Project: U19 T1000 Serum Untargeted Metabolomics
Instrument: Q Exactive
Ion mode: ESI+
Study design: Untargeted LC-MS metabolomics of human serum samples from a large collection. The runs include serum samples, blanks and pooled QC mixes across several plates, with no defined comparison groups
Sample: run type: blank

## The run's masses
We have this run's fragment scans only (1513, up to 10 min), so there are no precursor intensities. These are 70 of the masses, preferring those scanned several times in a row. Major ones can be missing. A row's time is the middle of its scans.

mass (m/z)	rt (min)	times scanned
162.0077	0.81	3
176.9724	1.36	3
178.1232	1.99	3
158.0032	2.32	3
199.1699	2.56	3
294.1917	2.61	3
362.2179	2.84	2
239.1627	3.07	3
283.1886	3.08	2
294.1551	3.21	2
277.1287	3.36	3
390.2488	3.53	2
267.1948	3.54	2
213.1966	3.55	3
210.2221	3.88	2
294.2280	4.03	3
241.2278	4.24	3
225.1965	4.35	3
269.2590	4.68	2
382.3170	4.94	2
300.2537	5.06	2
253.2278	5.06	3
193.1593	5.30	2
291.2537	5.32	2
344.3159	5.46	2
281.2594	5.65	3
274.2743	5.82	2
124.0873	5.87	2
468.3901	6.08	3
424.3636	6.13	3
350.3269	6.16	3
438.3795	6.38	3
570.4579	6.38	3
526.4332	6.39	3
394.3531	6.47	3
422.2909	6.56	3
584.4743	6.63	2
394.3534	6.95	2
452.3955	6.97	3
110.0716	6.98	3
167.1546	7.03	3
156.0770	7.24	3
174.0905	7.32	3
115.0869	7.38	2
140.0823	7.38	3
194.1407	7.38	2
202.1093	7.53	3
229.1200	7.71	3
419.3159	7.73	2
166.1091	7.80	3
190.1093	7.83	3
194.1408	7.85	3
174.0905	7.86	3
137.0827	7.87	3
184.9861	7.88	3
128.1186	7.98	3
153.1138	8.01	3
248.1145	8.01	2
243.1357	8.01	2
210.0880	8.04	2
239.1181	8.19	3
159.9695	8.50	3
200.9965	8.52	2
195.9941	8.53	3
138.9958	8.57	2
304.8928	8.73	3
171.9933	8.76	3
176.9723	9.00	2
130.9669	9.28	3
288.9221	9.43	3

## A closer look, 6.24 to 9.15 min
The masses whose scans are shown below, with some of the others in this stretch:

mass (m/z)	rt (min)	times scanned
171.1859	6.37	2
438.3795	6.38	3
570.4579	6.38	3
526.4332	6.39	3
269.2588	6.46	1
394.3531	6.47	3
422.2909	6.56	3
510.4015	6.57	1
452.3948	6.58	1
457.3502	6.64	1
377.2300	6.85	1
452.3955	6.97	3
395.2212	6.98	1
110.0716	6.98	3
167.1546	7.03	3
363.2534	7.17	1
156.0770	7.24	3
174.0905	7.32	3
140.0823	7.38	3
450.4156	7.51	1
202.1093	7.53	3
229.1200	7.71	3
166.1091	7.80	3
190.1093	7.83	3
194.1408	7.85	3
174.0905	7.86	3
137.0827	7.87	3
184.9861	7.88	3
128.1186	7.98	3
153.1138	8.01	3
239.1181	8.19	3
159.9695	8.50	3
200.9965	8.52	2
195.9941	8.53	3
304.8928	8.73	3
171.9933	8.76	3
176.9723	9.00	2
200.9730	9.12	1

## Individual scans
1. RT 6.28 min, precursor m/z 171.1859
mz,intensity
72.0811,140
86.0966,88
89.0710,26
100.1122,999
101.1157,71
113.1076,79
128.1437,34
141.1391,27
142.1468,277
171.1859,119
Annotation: C10H23N2+; most likely C10H22N2 as [M+H]+. No structure assigned. Confidence 0.88.
Ranked candidates for C10H22N2 [M+H]+: N,N,N',N'-tetraethylethene-1,2-diamine, CCN(C=CN(CC)CC)CC (17%); other (83%)
Annotated peaks: m/z 72.0811 C4H10N+; m/z 86.0966 C5H12N+; m/z 100.1122 C6H14N+; m/z 113.1076 C6H13N2+; m/z 171.1859 C10H23N2+ (precursor)

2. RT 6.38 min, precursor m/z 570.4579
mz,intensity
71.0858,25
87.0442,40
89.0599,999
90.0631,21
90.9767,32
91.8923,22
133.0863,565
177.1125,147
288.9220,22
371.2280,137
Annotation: C29H64NO9+; most likely C29H60O9 as [M+NH4]+. No structure assigned. Confidence 0.95. Class: Organooxygen compounds.
Ranked candidates for C29H60O9 [M+NH4]+: CCCCCCCCCCCC(C)OCCOCCOCCOCCOCCOCCOCCOCCO (26%); CCCCCCCCCCCCCOCCOCCOCCOCCOCCOCCOCCOCCO (14%); CCCCCCCCCCC(CC)OCCOCCOCCOCCOCCOCCOCCOCCO (in silico) (4%); CCCCCCC(CCCCCC)OCCOCCOCCOCCOCCOCCOCCOCCO (in silico) (3%); other (53%)
Annotated peaks: m/z 89.0599 C4H9O2+; m/z 133.0863 C6H13O3+; m/z 177.1125 C8H17O4+; m/z 371.2280 C16H35O9+

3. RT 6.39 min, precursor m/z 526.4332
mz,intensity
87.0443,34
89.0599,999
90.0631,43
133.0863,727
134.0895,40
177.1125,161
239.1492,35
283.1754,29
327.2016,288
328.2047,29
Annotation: C27H60NO8+; most likely C27H56O8 as [M+NH4]+. No structure assigned. Confidence 0.98.
Ranked candidates for C27H56O8 [M+NH4]+: CCCCCCCCCCCCCOCCOCCOCCOCCOCCOCCOCCO (19%); CCCCCCCCCCCC(C)OCCOCCOCCOCCOCCOCCOCCO (in silico) (10%); other (71%)
Annotated peaks: m/z 327.2016 C14H31O8+

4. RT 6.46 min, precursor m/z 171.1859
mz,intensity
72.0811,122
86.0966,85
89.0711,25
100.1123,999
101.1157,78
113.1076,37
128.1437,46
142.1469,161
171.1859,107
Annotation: C10H23N2+; most likely C10H22N2 as [M+H]+. No structure assigned. Confidence 0.88.
Ranked candidates for C10H22N2 [M+H]+: N,N,N',N'-tetraethylethene-1,2-diamine, CCN(C=CN(CC)CC)CC (17%); other (83%)
Annotated peaks: m/z 72.0811 C4H10N+; m/z 86.0966 C5H12N+; m/z 100.1123 C6H14N+; m/z 128.1437 C8H18N+; m/z 171.1859 C10H23N2+ (precursor)

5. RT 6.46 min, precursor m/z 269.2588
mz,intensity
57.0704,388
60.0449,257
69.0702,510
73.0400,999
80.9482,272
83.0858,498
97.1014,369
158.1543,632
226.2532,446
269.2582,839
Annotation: Best ion formula, uncertain: C16H33N2O+. Confidence 0.62.
Annotated peaks: m/z 57.0704 C4H9+; m/z 60.0449 C2H6NO+; m/z 69.0702 C5H9+; m/z 73.0400 C2H5N2O+; m/z 83.0858 C6H11+; m/z 97.1014 C7H13+; m/z 158.1543 C9H20NO+; m/z 226.2532 C15H32N+; m/z 269.2582 C16H33N2O+ (precursor)

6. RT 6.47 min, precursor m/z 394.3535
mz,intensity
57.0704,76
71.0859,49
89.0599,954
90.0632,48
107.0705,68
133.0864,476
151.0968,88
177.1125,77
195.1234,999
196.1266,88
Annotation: C21H48NO5+; most likely C21H44O5 as [M+NH4]+. No structure assigned. Confidence 0.98. Class: Organooxygen compounds.
Ranked candidates for C21H44O5 [M+NH4]+: 2-[2-[2-(2-tridecoxyethoxy)ethoxy]ethoxy]ethanol, CCCCCCCCCCCCCOCCOCCOCCOCCO (13%); 2-[2-[2-(2-tridecan-7-yloxyethoxy)ethoxy]ethoxy]ethanol, CCCCCCC(CCCCCC)OCCOCCOCCOCCO (6%); CCCCCCCCCCCC(C)OCCOCCOCCOCCO (in silico) (4%); other (77%)
Annotated peaks: m/z 57.0704 C4H9+; m/z 71.0859 C5H11+; m/z 107.0705 C4H11O3+; m/z 151.0968 C6H15O4+; m/z 195.1234 C8H19O5+

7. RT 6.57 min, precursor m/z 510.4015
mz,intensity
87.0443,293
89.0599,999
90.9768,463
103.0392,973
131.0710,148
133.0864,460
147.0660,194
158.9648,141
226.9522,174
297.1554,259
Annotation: C26H56NO8+; most likely C26H52O8 as [M+NH4]+. No structure assigned. This scan alone may not settle the call. Confidence 0.89.
Ranked candidates for C26H52O8 [M+NH4]+: CCCCCCCCCCCCCCOCCOCCOCCOCCOCCOCC(=O)O (10%); other (90%)
Annotated peaks: m/z 87.0443 C4H7O2+; m/z 89.0599 C4H9O2+; m/z 103.0392 C4H7O3+; m/z 131.0710 C6H11O3+; m/z 133.0864 C6H13O3+; m/z 147.0660 C6H11O4+; m/z 297.1554 C12H25O8+

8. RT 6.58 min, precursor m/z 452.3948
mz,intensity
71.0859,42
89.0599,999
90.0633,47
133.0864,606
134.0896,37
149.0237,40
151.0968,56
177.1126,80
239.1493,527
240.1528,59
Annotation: Likely CCCCCCCCCCCCCCOCCOCCOCCOCCOCCO or a close isomer (C24H50O6, [M+NH4]+). Confidence 0.74. Class: Organooxygen compounds.
Annotated peaks: m/z 71.0859 C5H11+; m/z 151.0968 C6H15O4+; m/z 239.1493 C10H23O6+

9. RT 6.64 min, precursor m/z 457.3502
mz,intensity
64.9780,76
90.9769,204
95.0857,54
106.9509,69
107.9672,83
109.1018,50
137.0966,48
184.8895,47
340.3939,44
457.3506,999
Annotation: Appears at about the same time as scan 8, and together they fit one molecule, C24H50O6, as [M+NH4]+ there and [M+Na]+ here. The ion is then C24H50NaO6+.

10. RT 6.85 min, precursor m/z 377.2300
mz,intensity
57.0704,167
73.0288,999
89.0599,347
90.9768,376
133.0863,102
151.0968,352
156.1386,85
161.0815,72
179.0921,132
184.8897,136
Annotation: Small ions: 161.0815 C7H13O4+, 156.1386 C9H18NO+, 151.0968 C6H15O4+, 133.0863 C6H13O3+, 89.0599 C4H9O2+, 73.0288 C3H5O2+, 57.0704 C4H9+. Commonly read as 89.0599 (polyethylene glycol unit), though other structures fit.

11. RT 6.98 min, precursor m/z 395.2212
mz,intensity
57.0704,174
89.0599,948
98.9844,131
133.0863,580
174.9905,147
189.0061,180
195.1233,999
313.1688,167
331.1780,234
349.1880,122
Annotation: Small ions: 133.0863 C6H13O3+, 89.0599 C4H9O2+, 57.0704 C4H9+. Commonly read as 133.0863 (polyethylene glycol unit), 89.0599 (polyethylene glycol unit), though other structures fit.

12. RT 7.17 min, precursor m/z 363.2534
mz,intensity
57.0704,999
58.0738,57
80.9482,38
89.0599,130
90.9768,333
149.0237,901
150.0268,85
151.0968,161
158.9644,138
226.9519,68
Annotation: [M+H]+ of C22H34O4; a weak lead is Diheptyl phthalate, CCCCCCCOC(=O)c1ccccc1C(=O)OCCCCCCC or something close to it. Confidence 0.55. Class: Benzene and substituted derivatives.
Annotated peaks: m/z 57.0704 C4H9+; m/z 149.0237 C8H5O3+; m/z 151.0968 C6H15O4+

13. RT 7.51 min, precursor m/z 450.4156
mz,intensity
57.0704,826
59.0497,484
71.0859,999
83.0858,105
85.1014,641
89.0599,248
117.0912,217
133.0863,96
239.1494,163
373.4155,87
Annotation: C25H56NO5+; most likely C25H52O5 as [M+NH4]+. No structure assigned. Confidence 0.89.
Ranked candidates for C25H52O5 [M+NH4]+: CCCCCCCCCCCCCOCC(C)OCC(C)OCC(C)OCC(C)O (in silico) (19%); other (81%)
Annotated peaks: m/z 57.0704 C4H9+; m/z 59.0497 C3H7O+; m/z 71.0859 C5H11+; m/z 83.0858 C6H11+; m/z 85.1014 C6H13+; m/z 117.0912 C6H13O2+

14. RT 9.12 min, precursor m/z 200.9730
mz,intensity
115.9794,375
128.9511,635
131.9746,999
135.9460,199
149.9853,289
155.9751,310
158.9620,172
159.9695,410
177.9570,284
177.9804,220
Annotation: Probably not a sample metabolite as such: iron adduct ion, FeC5H7NO4+. Confidence 0.97.

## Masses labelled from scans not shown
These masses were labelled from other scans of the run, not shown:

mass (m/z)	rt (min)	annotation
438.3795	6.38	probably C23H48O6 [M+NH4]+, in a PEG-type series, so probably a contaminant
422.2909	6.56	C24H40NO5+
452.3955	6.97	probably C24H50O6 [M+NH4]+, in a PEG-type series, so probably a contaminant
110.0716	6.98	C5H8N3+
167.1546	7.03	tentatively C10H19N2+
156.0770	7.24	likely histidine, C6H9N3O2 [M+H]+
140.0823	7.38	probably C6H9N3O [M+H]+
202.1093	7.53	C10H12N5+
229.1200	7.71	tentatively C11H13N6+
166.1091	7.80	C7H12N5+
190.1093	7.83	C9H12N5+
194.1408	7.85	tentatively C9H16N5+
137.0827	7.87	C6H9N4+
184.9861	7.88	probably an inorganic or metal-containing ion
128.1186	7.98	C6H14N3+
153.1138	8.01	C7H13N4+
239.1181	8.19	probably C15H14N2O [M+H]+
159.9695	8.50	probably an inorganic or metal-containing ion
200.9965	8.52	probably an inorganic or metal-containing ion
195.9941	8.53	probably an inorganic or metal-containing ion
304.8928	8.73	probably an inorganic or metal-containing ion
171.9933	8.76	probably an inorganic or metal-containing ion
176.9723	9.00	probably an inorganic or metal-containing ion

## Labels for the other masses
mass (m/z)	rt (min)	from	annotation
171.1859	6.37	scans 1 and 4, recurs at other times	probably C10H22N2 [M+H]+ (perhaps background, or a peak's tail)
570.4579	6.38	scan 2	probably C29H60O9 [M+NH4]+, in a PEG-type series, so probably a contaminant
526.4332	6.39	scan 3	probably C27H56O8 [M+NH4]+, in a PEG-type series, so probably a contaminant
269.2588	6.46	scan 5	tentatively C16H33N2O+
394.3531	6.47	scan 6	probably C21H44O5 [M+NH4]+, in a PEG-type series, so probably a contaminant
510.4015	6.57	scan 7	probably C26H52O8 [M+NH4]+
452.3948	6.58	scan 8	likely CCCCCCCCCCCCCCOCCOCCOCCOCCOCCO or an isomer, C24H50O6 [M+NH4]+, usually a lab contaminant
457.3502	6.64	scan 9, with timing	probably [M+Na]+ of the molecule that gives 452.3948 (likely CCCCCCCCCCCCCCOCCOCCOCCOCCOCCO or an isomer), usually a lab contaminant
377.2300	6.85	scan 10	not assigned
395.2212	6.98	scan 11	not assigned
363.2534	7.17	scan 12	tentatively Diheptyl phthalate or an isomer, C22H34O4 [M+H]+, usually a lab contaminant
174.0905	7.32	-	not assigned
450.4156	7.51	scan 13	probably C25H52O5 [M+NH4]+
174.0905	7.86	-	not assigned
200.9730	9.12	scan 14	probably an iron adduct ion

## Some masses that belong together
- At 6.58 min, 2 masses probably come from one molecule, likely CCCCCCCCCCCCCCOCCOCCOCCOCCOCCO or an isomer (C24H50O6), usually a lab contaminant: 452.3948 [M+NH4]+ and 457.3502 [M+Na]+.